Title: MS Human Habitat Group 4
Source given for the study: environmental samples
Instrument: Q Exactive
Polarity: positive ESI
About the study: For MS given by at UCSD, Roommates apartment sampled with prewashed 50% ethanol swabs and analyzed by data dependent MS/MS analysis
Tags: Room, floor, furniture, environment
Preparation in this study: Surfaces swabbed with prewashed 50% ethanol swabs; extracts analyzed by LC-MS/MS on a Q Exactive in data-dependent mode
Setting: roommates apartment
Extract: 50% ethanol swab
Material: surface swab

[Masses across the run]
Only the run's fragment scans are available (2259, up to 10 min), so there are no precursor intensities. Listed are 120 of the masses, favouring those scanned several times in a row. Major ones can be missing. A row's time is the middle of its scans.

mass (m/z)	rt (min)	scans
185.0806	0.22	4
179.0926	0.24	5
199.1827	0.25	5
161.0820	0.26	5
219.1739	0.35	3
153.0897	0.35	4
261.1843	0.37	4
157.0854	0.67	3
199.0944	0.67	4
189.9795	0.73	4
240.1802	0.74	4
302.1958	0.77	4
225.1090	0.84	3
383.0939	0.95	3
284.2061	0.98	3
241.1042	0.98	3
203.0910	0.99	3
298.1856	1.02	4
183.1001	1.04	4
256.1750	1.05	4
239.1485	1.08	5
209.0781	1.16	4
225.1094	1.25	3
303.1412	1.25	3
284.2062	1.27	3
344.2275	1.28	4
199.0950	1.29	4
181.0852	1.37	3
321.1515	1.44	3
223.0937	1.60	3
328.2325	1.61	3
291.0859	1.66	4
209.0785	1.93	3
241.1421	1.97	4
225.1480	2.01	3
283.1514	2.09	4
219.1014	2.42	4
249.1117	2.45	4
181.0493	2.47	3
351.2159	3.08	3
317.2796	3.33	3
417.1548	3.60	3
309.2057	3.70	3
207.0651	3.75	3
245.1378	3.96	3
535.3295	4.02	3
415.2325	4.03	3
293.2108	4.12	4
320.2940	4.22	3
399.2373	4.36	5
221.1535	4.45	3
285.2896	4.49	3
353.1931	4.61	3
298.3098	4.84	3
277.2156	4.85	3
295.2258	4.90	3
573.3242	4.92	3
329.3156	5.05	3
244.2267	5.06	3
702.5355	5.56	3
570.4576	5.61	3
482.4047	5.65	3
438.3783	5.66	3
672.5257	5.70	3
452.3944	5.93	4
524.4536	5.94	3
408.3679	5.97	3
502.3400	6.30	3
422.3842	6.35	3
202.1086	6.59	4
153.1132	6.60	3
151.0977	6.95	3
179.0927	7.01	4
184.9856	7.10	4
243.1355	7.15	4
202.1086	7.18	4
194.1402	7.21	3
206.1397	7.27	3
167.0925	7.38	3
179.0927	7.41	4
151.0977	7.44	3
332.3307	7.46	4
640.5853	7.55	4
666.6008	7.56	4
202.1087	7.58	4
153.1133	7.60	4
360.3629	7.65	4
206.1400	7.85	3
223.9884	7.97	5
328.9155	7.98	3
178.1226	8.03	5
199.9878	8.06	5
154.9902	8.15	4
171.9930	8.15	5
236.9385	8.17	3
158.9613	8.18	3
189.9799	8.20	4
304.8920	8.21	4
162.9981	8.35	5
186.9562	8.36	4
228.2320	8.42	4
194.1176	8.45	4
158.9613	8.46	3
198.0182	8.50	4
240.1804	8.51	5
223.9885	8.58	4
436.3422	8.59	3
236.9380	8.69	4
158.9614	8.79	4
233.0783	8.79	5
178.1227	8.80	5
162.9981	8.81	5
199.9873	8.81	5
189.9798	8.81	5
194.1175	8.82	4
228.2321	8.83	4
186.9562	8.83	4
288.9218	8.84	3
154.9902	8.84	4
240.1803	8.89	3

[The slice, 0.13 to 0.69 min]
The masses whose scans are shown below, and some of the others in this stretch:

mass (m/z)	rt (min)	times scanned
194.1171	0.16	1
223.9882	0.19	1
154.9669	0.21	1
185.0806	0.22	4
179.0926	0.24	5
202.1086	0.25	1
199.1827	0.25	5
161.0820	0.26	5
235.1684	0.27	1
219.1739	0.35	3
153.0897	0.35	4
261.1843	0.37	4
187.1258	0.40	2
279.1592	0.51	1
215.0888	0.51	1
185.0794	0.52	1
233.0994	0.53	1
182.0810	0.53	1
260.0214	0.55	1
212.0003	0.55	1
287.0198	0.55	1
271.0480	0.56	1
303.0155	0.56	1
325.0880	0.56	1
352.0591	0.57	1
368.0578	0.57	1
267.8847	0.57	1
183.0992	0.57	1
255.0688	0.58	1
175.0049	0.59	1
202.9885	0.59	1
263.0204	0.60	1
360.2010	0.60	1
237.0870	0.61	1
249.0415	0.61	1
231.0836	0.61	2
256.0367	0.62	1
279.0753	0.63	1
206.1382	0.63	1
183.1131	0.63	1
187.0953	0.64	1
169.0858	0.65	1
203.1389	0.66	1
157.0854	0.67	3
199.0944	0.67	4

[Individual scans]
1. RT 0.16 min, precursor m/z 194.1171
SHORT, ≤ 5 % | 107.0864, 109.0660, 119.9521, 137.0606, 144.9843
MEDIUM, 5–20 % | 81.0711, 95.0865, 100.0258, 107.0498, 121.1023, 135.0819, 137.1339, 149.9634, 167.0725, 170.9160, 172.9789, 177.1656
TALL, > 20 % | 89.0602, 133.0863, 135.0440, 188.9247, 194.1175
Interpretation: Ion formula C11H16NO2+; adduct and structure open.
Peak assignments: 95.0865 C7H11+; 107.0498 C7H7O+; 107.0864 C8H11+; 121.1023 C9H13+; 135.0440 C8H7O2+; 137.0606 C8H9O2+; 194.1175 C11H16NO2+ precursor

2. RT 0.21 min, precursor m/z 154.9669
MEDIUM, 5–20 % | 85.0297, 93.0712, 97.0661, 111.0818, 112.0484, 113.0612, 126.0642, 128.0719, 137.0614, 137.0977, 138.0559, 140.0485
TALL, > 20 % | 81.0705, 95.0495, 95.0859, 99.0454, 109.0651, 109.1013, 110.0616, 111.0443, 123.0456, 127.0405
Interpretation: Formula: undetermined. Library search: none.

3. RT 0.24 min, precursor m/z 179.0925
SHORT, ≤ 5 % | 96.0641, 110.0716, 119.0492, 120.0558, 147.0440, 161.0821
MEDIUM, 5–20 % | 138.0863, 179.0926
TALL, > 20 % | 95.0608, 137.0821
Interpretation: Ion formula C8H11N4O+; adduct and structure open.
Peak assignments: 95.0608 C5H7N2+; 137.0821 C6H9N4+; 179.0926 C8H11N4O+ precursor

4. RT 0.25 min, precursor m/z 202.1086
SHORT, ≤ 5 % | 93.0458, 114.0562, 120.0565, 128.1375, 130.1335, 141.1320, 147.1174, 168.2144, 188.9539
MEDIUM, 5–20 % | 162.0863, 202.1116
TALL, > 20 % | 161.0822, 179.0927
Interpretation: Ion formula C10H12N5+; adduct and structure open.
Peak assignments: 161.0822 C8H9N4+

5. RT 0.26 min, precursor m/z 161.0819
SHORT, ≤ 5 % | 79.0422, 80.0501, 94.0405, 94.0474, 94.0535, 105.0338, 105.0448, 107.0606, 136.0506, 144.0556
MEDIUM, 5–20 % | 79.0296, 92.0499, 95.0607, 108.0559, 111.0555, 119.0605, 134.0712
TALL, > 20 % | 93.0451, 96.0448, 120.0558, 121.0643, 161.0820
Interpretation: Ion formula C8H9N4+; adduct and structure open.
Peak assignments: 79.0296 C4H3N2+; 92.0499 C6H6N+; 93.0451 C5H5N2+; 95.0607 C5H7N2+; 107.0606 C6H7N2+; 108.0559 C5H6N3+; 119.0605 C7H7N2+; 120.0558 C6H6N3+; 121.0643 C6H7N3+•; 134.0712 C7H8N3+; 161.0820 C8H9N4+ precursor

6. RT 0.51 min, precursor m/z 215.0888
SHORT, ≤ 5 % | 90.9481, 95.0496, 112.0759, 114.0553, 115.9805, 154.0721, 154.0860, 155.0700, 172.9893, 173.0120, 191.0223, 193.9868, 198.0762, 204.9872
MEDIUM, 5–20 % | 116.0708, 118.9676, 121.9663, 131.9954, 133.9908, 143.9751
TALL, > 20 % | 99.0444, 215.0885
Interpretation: Tentative composition C8H16NaO5+. The call may need more than this one scan.
Peak assignments: 99.0444 C5H7O2+; 215.0885 C8H16NaO5+ precursor

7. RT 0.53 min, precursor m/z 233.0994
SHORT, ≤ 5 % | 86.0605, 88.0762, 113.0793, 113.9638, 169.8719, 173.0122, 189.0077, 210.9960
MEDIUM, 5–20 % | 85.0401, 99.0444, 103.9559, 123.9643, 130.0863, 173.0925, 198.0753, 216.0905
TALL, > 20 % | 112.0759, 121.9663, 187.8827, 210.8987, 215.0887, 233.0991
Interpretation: Precursor loses H2O to 215.0887. Low-mass fragments fit 173.0925 C7H13N2O3+, 130.0863 C6H12NO2+, 112.0759 C6H10NO+, 85.0401 C3H5N2O+. Formula: undetermined. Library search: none.

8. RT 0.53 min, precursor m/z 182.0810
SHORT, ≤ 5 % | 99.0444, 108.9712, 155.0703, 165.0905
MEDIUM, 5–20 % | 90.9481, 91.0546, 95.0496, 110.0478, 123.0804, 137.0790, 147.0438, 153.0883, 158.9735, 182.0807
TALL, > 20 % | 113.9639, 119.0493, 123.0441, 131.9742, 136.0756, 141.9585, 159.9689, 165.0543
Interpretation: Ion formula C9H12NO3+; adduct and structure open. Class: Carboxylic acids and derivatives.
Peak assignments: 91.0546 C7H7+; 95.0496 C6H7O+; 99.0444 C5H7O2+; 119.0493 C8H7O+; 123.0441 C7H7O2+; 123.0804 C8H11O+; 136.0756 C8H10NO+; 147.0438 C9H7O2+; 165.0543 C9H9O3+; 182.0807 C9H12NO3+ precursor

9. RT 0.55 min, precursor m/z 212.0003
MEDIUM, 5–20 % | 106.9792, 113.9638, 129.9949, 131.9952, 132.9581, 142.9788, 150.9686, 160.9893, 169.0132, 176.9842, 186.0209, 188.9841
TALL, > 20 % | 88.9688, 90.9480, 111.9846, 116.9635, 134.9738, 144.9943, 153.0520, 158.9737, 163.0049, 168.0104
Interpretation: Probably not a sample metabolite as such: iron adduct ion, FeC7H10NO3+.

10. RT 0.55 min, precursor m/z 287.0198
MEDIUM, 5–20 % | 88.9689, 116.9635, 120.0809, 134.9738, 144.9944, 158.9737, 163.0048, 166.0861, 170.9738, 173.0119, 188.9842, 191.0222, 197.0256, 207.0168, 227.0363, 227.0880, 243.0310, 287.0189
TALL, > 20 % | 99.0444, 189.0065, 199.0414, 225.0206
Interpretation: Reads as metal adduct ion.

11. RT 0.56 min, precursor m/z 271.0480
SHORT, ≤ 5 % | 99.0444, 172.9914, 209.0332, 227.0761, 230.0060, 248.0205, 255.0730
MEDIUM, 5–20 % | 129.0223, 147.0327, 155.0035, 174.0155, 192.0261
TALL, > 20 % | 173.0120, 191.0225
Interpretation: Reads as metal adduct ion.

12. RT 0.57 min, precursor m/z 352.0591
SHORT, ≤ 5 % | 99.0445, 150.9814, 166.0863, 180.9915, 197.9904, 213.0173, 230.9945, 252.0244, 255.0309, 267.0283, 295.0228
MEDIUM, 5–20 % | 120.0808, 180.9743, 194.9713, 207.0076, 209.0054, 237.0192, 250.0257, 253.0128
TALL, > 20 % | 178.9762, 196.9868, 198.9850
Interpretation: Tentative formulas, best first: C14H14N3O6S+ 0.76. Top candidate: [M+H]+ of C14H13N3O6S. Under C14H14N3O6S+: fragments: 196.9868 C3H5N2O6S+, 194.9713 C3H3N2O6S+, 178.9762 C3H3N2O5S+, 150.9814 C2H3N2O4S+, 120.0808 C8H10N+, 99.0445 C5H7O2+. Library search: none.

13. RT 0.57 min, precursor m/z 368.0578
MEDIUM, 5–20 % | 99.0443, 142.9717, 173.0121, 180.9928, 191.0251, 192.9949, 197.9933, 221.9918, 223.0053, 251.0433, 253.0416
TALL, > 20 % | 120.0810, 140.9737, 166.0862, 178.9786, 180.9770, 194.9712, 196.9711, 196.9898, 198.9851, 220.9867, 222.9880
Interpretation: Low-mass fragments fit 120.0810 C8H10N+, 99.0443 C5H7O2+. Formula: undetermined. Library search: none.

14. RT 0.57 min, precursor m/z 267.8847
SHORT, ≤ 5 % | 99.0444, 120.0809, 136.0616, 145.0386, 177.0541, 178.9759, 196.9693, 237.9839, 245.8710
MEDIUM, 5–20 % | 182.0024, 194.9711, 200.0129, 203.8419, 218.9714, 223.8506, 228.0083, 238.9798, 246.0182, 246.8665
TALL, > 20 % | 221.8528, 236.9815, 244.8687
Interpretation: Reads as inorganic or metal-containing ion.

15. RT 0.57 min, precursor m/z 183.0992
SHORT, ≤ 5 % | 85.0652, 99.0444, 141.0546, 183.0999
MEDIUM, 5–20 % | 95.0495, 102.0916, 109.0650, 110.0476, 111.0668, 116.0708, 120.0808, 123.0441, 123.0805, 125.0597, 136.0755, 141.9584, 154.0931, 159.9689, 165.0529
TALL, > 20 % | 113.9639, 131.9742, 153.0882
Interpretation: Likely formula C6H10N6O ([M+H]+, ion C6H11N6O+).

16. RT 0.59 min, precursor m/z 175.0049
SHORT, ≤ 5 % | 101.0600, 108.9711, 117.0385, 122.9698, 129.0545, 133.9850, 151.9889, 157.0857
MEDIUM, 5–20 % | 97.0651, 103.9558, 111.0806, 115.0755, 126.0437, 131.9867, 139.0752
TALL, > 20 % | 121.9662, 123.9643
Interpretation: Formula: undetermined. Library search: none.

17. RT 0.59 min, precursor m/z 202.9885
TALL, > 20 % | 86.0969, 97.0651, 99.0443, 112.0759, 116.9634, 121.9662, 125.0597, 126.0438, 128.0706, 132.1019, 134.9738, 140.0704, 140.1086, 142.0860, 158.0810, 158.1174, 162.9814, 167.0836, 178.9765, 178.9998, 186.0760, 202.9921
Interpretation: Formula: undetermined. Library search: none.

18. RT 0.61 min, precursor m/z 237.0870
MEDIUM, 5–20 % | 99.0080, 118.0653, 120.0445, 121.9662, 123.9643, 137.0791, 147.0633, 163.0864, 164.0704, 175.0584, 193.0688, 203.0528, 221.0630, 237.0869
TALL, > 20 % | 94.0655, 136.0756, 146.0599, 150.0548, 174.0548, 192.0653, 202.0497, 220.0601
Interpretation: Formylkynurenine, C11H12N2O4, [M+H]+, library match (level 2). SMILES NC(CC(=O)c1ccccc1NC=O)C(=O)O. Compound class: Organic oxygen compounds > Organooxygen compounds.
Peak assignments: 94.0655 C6H8N+; 99.0080 C4H3O3+; 118.0653 C8H8N+; 120.0445 C7H6NO+ (piece *c1ccccc1NC=O); 136.0756 C8H10NO+; 146.0599 C9H8NO+; 150.0548 C8H8NO2+ (piece *C(=O)c1ccccc1NC=O); 163.0864 C9H11N2O+; 164.0704 C9H10NO2+ (piece *CC(=O)c1ccccc1NC=O); 174.0548 C10H8NO2+; 192.0653 C10H10NO3+; 202.0497 C11H8NO3+; 220.0601 C11H10NO4+; 237.0869 C11H13N2O4+ precursor

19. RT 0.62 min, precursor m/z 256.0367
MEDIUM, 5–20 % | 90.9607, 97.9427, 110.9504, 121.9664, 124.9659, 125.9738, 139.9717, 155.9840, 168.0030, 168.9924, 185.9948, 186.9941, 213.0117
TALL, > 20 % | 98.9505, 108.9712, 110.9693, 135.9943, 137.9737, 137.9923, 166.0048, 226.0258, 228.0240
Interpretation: Precursor loses CH2O to 226.0258. Tentative formulas, best first: C10H11NO5P+ 0.79. Top candidate: [M+H]+ of C10H10NO5P. Under C10H11NO5P+: fragment formulas: 226.0258 C9H9NO4P+, 185.9948 C6H5NO4P+, 155.9840 C5H3NO3P+. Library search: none.

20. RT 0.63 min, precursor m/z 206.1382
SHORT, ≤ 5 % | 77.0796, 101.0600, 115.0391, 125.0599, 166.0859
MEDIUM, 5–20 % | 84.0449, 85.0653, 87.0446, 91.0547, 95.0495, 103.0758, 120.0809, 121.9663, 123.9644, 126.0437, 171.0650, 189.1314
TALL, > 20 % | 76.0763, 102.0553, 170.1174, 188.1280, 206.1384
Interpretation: Formula C9H19NO4, ion [M+H]+. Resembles Dexpanthenol (CC(C)(CO)C(O)C(=O)NCCCO) but not peak for peak; possibly an isomer. Compound class: Fatty Acyls.
Peak assignments: 76.0763 C3H10NO+; 84.0449 C4H6NO+; 85.0653 C5H9O+; 95.0495 C6H7O+; 102.0553 C4H8NO2+; 103.0758 C5H11O2+; 170.1174 C9H16NO2+; 188.1280 C9H18NO3+; 206.1384 C9H20NO4+ precursor

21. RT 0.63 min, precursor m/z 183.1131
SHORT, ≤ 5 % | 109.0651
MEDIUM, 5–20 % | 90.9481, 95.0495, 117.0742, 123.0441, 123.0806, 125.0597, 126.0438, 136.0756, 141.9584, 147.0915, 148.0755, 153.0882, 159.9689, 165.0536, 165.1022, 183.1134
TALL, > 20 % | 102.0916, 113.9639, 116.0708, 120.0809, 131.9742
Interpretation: Tentative composition C9H15N2O2+.
Peak assignments: 95.0495 C6H7O+; 102.0916 C5H12NO+; 109.0651 C7H9O+; 116.0708 C5H10NO2+; 120.0809 C8H10N+; 123.0441 C7H7O2+; 123.0806 C8H11O+; 125.0597 C7H9O2+; 136.0756 C8H10NO+; 147.0915 C9H11N2+; 148.0755 C9H10NO+; 165.1022 C9H13N2O+; 183.1134 C9H15N2O2+ precursor

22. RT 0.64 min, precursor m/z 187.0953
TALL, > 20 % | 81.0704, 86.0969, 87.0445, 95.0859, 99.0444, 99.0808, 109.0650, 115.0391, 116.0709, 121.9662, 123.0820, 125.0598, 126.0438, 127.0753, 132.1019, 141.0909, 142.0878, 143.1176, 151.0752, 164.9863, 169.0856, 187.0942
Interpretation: Precursor loses H2O to 169.0856, 2 H2O to 151.0752, CH2O2 to 141.0909, C2H4O2 to 127.0753. Low-mass fragments fit 141.0909 C8H13O2+, 127.0753 C7H11O2+, 125.0598 C7H9O2+, 116.0709 C5H10NO2+, 115.0391 C5H7O3+, 109.0650 C7H9O+, 99.0808 C6H11O+, 99.0444 C5H7O2+, 95.0859 C7H11+, 87.0445 C4H7O2+, 81.0704 C6H9+. Formula: undetermined. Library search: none.

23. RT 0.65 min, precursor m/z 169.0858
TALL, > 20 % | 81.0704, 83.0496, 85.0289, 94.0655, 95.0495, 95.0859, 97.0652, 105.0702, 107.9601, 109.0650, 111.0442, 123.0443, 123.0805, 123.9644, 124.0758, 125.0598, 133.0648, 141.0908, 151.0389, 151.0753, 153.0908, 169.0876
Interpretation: Likely formula C9H12O3 ([M+H]+, ion C9H13O3+).
Peak assignments: 81.0704 C6H9+; 83.0496 C5H7O+; 85.0289 C4H5O2+; 95.0495 C6H7O+; 95.0859 C7H11+; 97.0652 C6H9O+; 105.0702 C8H9+; 109.0650 C7H9O+; 111.0442 C6H7O2+; 123.0443 C7H7O2+; 123.0805 C8H11O+; 125.0598 C7H9O2+; 133.0648 C9H9O+; 141.0908 C8H13O2+; 151.0753 C9H11O2+; 169.0876 C9H13O3+ precursor

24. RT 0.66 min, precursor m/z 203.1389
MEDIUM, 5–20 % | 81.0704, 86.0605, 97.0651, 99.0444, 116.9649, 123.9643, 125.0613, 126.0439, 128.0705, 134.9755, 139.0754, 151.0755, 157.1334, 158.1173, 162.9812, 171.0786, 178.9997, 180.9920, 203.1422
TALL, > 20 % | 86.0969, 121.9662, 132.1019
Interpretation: Likely formula C9H18N2O3 ([M+H]+, ion C9H19N2O3+). Class: Carboxylic acids and derivatives.
Peak assignments: 81.0704 C6H9+; 86.0605 C4H8NO+; 86.0969 C5H12N+; 97.0651 C6H9O+; 99.0444 C5H7O2+; 128.0705 C6H10NO2+; 132.1019 C6H14NO2+; 139.0754 C8H11O2+; 157.1334 C8H17N2O+; 158.1173 C8H16NO2+
Ranked candidates for C9H18N2O3 [M+H]+: Ala-Ile, CCC(C)C(NC(=O)C(C)N)C(=O)O 22%; Ala-Leu, CC(C)CC(NC(=O)C(C)N)C(=O)O 16%; none of these 62%

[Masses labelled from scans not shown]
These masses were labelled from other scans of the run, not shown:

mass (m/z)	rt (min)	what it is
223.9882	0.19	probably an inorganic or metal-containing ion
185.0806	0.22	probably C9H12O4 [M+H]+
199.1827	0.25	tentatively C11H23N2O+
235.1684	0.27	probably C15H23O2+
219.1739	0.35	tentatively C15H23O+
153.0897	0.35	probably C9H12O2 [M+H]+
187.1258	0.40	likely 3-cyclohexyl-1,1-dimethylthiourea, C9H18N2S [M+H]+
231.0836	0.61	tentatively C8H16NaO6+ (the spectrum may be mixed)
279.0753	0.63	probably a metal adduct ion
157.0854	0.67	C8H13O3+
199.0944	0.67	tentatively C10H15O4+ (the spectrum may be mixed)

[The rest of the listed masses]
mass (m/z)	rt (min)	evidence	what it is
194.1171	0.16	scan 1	C11H16NO2+
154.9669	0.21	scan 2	no label
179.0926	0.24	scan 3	C8H11N4O+
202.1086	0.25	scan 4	C10H12N5+
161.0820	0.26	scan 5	C8H9N4+
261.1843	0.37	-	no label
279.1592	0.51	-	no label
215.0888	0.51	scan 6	tentatively C8H16NaO5+
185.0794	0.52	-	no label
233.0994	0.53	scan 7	no label
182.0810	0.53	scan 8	C9H12NO3+
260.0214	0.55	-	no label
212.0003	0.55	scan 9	probably an iron adduct ion
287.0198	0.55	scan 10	probably a metal adduct ion
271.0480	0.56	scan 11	probably a metal adduct ion
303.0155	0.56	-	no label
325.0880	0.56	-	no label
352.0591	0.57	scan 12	no label
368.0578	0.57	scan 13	no label
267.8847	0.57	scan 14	probably an inorganic or metal-containing ion
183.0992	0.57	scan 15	probably C6H10N6O [M+H]+
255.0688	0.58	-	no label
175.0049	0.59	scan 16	no label
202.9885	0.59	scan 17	no label
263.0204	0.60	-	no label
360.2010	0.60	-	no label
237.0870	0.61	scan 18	putatively Formylkynurenine, C11H12N2O4 [M+H]+
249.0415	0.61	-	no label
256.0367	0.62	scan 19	no label
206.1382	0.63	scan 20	tentatively Dexpanthenol or an isomer, C9H19NO4 [M+H]+
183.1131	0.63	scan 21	tentatively C9H15N2O2+
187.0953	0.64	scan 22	no label
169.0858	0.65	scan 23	probably C9H12O3 [M+H]+
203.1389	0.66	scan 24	probably C9H18N2O3 [M+H]+